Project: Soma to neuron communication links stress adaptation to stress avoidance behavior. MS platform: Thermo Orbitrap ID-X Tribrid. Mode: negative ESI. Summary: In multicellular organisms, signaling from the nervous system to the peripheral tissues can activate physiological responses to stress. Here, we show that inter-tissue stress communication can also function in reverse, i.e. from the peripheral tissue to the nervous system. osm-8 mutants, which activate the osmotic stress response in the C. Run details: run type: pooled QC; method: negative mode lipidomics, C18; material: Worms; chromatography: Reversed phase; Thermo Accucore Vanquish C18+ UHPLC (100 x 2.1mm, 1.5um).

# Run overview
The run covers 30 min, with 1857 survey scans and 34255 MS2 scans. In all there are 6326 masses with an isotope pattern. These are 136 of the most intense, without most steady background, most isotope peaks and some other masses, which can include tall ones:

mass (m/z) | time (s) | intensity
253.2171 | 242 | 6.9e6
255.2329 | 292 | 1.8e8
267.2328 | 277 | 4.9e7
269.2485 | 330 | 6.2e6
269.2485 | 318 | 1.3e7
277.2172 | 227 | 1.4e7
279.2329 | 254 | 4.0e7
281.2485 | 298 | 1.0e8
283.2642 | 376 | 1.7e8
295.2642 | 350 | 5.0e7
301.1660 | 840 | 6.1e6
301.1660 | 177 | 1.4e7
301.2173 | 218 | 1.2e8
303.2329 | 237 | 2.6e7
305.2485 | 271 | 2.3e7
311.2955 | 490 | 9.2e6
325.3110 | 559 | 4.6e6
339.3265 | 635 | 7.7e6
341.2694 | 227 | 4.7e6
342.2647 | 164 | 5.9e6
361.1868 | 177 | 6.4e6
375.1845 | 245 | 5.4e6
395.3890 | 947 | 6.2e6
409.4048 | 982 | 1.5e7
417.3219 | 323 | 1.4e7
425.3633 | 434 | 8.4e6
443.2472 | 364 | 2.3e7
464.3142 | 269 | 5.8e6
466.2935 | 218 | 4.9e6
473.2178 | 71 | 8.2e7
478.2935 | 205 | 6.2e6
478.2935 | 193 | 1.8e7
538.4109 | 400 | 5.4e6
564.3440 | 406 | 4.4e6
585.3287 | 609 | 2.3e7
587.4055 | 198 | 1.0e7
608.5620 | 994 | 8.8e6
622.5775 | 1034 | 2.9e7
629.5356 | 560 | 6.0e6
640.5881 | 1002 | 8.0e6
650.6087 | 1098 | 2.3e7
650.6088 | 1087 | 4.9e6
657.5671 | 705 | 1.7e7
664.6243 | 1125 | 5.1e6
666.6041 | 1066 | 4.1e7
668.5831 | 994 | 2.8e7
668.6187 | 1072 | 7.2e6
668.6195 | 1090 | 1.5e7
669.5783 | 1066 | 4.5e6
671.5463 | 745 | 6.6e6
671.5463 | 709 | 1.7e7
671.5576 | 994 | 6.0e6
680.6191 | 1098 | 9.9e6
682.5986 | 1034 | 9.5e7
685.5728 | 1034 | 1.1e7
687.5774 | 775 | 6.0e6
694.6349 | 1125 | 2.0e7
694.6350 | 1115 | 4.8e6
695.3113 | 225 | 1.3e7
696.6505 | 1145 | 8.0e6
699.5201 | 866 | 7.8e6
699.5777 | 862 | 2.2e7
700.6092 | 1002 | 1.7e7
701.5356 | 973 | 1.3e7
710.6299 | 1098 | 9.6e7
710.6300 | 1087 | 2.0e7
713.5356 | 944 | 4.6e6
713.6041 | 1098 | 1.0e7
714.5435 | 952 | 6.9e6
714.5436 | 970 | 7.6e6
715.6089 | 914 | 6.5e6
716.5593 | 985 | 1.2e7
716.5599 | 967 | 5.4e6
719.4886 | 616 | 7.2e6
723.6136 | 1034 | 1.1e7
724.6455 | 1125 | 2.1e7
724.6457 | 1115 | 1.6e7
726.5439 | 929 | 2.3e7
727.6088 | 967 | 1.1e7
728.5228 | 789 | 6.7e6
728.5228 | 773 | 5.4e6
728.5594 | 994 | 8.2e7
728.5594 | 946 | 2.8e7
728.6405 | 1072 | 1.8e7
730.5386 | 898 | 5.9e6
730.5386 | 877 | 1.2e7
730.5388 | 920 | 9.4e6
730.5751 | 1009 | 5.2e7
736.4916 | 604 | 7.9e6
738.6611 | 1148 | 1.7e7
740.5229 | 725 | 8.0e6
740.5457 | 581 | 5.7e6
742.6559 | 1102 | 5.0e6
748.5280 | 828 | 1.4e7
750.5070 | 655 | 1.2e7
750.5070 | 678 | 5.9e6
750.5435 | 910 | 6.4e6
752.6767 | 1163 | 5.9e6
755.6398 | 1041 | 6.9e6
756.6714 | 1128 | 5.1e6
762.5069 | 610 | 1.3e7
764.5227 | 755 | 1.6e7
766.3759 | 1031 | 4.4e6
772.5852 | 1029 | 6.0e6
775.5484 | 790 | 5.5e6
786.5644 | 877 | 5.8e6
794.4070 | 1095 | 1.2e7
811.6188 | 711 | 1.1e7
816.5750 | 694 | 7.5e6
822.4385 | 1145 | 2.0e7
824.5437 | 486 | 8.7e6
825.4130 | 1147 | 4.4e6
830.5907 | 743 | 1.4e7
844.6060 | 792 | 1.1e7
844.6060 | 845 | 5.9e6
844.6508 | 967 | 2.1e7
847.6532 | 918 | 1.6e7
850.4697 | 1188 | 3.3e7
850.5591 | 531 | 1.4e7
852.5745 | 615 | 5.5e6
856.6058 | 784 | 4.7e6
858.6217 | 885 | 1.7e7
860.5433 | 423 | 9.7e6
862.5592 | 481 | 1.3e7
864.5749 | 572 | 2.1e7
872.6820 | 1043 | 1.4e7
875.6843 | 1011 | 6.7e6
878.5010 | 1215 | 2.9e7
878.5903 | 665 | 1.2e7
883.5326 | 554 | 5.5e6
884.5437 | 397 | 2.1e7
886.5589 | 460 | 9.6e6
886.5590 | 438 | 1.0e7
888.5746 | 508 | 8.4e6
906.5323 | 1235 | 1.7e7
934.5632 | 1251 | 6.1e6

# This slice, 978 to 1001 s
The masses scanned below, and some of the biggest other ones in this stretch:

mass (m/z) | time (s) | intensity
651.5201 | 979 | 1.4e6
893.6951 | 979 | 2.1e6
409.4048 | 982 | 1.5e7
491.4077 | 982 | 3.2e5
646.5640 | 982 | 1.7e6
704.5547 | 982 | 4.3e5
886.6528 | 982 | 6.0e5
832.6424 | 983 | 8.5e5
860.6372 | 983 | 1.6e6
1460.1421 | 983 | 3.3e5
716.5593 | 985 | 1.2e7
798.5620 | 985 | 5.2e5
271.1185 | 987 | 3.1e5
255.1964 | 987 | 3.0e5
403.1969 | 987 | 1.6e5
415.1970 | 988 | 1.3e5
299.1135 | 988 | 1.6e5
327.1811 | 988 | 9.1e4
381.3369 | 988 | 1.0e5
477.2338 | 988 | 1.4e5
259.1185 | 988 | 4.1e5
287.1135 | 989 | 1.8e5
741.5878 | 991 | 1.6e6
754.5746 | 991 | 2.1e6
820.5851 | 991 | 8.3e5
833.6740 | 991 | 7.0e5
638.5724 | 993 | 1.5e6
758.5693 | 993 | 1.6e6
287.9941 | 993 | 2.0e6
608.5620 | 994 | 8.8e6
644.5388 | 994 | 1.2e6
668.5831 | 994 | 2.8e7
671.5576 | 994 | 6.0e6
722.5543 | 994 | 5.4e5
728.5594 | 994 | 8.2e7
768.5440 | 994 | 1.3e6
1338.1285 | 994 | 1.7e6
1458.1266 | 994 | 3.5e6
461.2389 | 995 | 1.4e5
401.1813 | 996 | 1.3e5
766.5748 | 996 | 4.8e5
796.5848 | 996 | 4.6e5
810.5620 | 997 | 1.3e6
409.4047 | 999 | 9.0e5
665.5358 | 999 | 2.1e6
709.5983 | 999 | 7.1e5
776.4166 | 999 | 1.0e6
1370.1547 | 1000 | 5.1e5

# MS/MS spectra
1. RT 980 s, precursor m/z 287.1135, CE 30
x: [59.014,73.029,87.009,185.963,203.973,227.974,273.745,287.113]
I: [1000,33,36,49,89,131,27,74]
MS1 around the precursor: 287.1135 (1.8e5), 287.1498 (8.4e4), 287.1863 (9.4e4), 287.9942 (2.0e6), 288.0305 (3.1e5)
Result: Tentative composition C13H19O7-. Confidence 0.56. The spectrum may be mixed.
Fragment ions: 287.113 precursor; 59.014 C2H3O2-

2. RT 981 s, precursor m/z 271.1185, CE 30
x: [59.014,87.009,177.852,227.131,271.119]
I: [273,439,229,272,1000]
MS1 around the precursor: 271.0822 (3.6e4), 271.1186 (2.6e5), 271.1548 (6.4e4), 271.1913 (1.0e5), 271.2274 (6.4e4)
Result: Tentative composition C13H19O6-. Confidence 0.54. The spectrum may be mixed.
Fragment ions: 271.119 precursor; 87.009 C3H3O3-; 59.014 C2H3O2-

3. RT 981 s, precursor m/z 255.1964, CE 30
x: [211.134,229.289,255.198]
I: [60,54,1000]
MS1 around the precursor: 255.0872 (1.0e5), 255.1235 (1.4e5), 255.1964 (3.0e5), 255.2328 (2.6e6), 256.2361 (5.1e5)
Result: Ion formula C15H27O3-; adduct and structure open. This scan alone may not settle the call. Confidence 0.96. The spectrum may be mixed.
Fragment ions: 255.198 precursor; 211.134 C12H19O3- loss of C3H8

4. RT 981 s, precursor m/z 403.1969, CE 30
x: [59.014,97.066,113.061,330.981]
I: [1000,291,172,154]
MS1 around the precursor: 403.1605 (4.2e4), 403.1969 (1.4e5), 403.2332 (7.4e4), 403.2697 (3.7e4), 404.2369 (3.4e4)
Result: Ion formula C19H31O9-; adduct and structure open. Confidence 0.99.
Fragment ions: 113.061 C6H9O2-; 97.066 C6H9O-; 59.014 C2H3O2-

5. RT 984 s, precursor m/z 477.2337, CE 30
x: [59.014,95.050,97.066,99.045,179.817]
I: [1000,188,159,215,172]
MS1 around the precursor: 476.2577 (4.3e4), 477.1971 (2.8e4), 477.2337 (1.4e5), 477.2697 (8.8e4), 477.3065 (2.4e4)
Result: Tentative composition C22H37O11-. Confidence 0.72.
Fragment ions: 99.045 C5H7O2-; 97.066 C6H9O-; 95.050 C6H7O-; 59.014 C2H3O2-

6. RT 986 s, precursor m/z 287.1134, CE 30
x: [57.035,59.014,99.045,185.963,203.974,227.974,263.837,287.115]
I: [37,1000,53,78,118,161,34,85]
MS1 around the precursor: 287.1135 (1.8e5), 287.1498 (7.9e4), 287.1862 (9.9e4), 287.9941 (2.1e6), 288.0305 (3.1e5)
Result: Tentative composition C13H19O7-. Confidence 0.56. The spectrum may be mixed.
Fragment ions: 287.115 precursor; 99.045 C5H7O2-; 59.014 C2H3O2-

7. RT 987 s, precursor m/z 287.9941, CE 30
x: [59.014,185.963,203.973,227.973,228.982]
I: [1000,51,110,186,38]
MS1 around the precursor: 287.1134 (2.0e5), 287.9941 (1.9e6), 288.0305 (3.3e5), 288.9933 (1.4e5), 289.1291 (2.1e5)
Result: Neutral losses: C2H4O2 to 227.973.

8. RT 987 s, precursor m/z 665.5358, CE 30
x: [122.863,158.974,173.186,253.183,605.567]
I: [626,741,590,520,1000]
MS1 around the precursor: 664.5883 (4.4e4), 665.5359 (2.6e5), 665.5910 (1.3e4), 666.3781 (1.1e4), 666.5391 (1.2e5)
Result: Reads as inorganic or metal-containing ion. Confidence 0.65.

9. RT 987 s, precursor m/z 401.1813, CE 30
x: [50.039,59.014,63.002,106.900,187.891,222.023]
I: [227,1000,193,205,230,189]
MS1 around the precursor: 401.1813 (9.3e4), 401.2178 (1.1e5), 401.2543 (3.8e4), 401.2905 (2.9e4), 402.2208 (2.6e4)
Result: Ion formula C19H29O9-; adduct and structure open. This scan alone may not settle the call. The spectrum may be mixed.

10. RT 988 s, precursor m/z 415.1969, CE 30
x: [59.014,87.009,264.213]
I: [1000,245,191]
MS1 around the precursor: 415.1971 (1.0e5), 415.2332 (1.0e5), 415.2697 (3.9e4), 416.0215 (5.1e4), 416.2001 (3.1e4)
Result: Tentative composition C20H31O9-. Confidence 0.64. The spectrum may be mixed.
Fragment ions: 87.009 C3H3O3-; 59.014 C2H3O2-

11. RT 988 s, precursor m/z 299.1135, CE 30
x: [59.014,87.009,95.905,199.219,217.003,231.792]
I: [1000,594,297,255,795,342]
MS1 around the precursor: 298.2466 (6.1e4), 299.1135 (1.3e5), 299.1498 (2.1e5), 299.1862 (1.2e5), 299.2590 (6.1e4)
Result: Ion formula C14H19O7-; adduct and structure open. This scan alone may not settle the call. The spectrum may be mixed.

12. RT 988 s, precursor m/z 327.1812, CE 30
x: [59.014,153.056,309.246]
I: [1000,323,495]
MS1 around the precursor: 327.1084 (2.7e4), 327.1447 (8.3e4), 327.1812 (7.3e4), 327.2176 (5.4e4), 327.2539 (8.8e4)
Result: Tentative composition C17H27O6-. Confidence 0.64. The spectrum may be mixed.
Fragment ions: 153.056 C8H9O3-; 59.014 C2H3O2-

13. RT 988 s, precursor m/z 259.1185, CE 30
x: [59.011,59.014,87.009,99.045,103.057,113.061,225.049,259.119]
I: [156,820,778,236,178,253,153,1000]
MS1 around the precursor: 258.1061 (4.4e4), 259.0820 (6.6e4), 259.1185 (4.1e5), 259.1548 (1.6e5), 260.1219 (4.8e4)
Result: Tentative composition C12H19O6-. Confidence 0.82.
Fragment ions: 259.119 precursor; 113.061 C6H9O2-; 99.045 C5H7O2-; 87.009 C3H3O3-; 59.014 C2H3O2-
Structure candidates for C12H20O6 [M-H]-, most likely first: CC1(C)C(O)C1(O)C1OC2(O)C(C)(C)C2(O)C1O: 0.16; 8-[(2S,4S)-2,4-dihydroxy-3-oxooxolan-2-yl]octanoic acid, O=C(O)CCCCCCCC1(O)OCC(O)C1=O: 0.06; CC1(C)C(=O)C1(O)C(O)C(O)C1(O)C(O)C1(C)C: 0.05; 3,5,6,7,8-pentahydroxy-2,9-dimethyldeca-2,8-dien-4-one, CC(C)=C(O)C(=O)C(O)C(O)C(O)C(O)=C(C)C: 0.03; not listed: 0.70

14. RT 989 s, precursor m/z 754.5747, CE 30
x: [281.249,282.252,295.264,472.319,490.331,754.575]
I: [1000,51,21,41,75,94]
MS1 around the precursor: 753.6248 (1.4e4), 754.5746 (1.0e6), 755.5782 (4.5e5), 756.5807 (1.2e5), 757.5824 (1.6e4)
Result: Tentatively the lipid PE O-38:3 (C43H82NO7P, [M-H]-). Confidence 0.54.
Fragment ions: 754.575 precursor; 490.331 C25H49NO6P-; 472.319 C25H47NO5P-; 281.249 C18H33O2-

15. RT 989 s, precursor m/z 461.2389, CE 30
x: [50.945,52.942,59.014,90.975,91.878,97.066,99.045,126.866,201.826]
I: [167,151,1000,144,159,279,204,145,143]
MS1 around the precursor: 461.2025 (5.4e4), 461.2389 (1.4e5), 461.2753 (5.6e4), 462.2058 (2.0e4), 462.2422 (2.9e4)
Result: Ion formula C22H37O10-; adduct and structure open. This scan alone may not settle the call. Confidence 0.95. The spectrum may be mixed.
Fragment ions: 99.045 C5H7O2-; 97.066 C6H9O-; 59.014 C2H3O2-

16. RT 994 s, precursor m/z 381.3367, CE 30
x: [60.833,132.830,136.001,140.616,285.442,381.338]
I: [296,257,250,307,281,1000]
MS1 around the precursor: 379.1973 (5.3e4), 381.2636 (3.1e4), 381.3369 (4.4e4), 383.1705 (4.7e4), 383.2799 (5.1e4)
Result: Tentative composition C24H45O3-. This scan alone may not settle the call. Some main peaks are unassigned, so the spectrum may be mixed.

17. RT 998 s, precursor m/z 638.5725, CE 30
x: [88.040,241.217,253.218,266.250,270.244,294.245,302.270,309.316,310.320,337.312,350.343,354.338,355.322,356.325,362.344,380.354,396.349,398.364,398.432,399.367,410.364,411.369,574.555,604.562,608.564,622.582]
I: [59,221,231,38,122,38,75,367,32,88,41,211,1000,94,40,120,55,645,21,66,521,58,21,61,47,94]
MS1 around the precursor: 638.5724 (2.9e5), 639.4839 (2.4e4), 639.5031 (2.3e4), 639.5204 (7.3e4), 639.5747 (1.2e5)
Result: Ion formula C39H76NO5-; adduct and structure open. Confidence 1.00.
Fragment ions: 608.564 C38H74NO4- loss of CH2O; 410.364 C25H48NO3-; 398.364 C24H48NO3-; 396.349 C24H46NO3-; 380.354 C24H46NO2-; 355.322 C22H43O3-; 354.338 C22H44NO2-; 350.343 C23H44NO-; 337.312 C22H41O2-; 309.316 C21H41O-; 302.270 C17H36NO3-; 270.244 C16H32NO2-; 253.218 C16H29O2-; 241.217 C15H29O2-; 88.040 C3H6NO2-

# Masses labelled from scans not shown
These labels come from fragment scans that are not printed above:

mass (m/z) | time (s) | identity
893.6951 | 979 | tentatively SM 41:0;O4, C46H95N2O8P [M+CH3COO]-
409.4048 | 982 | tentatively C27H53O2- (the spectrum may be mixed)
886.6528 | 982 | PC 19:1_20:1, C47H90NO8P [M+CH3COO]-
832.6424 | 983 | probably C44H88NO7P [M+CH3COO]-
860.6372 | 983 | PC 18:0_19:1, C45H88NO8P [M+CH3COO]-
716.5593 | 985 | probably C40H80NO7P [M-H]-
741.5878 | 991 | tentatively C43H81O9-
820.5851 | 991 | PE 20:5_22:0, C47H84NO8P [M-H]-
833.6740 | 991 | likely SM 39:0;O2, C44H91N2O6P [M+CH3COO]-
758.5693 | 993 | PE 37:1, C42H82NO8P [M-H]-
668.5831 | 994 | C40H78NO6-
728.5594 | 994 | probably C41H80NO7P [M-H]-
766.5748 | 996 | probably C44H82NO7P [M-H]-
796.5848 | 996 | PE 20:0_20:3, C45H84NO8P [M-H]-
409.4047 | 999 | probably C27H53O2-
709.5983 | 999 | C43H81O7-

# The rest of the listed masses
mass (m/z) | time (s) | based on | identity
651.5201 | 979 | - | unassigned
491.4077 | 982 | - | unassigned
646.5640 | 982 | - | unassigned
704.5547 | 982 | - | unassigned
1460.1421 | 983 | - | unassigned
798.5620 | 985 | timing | probably [M-H+CH3COONa]- of the molecule that gives 716.5593 (C40H80NO7P)
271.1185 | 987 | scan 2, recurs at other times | tentatively C13H19O6- (the spectrum may be mixed) (perhaps background, or a peak's tail)
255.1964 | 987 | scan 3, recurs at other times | probably C15H27O3- (the spectrum may be mixed) (perhaps background, or a peak's tail)
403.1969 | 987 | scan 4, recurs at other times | C19H31O9- (perhaps background, or a peak's tail)
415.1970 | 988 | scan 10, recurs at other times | tentatively C20H31O9- (the spectrum may be mixed) (perhaps background, or a peak's tail)
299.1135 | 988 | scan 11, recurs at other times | probably C14H19O7- (the spectrum may be mixed) (perhaps background, or a peak's tail)
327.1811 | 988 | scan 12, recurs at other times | tentatively C17H27O6- (the spectrum may be mixed) (perhaps background, or a peak's tail)
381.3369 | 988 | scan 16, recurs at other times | tentatively C24H45O3- (the spectrum may be mixed) (perhaps background, or a peak's tail)
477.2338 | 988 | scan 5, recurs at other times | tentatively C22H37O11- (perhaps background, or a peak's tail)
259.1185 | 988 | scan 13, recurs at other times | tentatively C12H19O6- (perhaps background, or a peak's tail)
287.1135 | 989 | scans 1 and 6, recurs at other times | tentatively C13H19O7- (the spectrum may be mixed) (perhaps background, or a peak's tail)
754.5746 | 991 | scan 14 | tentatively PE O-38:3, C43H82NO7P [M-H]-
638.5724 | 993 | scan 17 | C39H76NO5-
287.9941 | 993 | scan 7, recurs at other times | unassigned (perhaps background, or a peak's tail)
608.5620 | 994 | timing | probably [M-H]- of the molecule that gives 668.5831 (C38H75NO4)
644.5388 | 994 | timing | probably [M+Cl]- of the molecule that gives 668.5831 (C38H75NO4)
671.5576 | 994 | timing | probably [M+NO3]- of the molecule that gives 668.5831 (C38H75NO4)
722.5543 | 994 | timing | probably [M+CF3COO]- of the molecule that gives 668.5831 (C38H75NO4)
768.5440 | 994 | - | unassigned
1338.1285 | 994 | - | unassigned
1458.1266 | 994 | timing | probably [2M-H]- of the molecule that gives 728.5594 (C41H80NO7P)
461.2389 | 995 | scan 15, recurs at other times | probably C22H37O10- (the spectrum may be mixed) (perhaps background, or a peak's tail)
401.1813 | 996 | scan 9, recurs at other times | probably C19H29O9- (the spectrum may be mixed) (perhaps background, or a peak's tail)
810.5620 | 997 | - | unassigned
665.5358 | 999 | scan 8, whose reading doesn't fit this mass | unassigned
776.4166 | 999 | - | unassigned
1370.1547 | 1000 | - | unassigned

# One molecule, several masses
- At 985 s, 2 masses probably come from one molecule, C40H80NO7P: 716.5593 [M-H]- and 798.5620 [M-H+CH3COONa]-.
- At 994 s, 2 masses probably come from one molecule, C41H80NO7P: 728.5594 [M-H]- and 1458.1266 [2M-H]-.
- At 994 s, 5 masses probably come from one molecule, C38H75NO4: 668.5831 [M+CH3COO]-, 608.5620 [M-H]-, 644.5388 [M+Cl]-, 671.5576 [M+NO3]- and 722.5543 [M+CF3COO]-.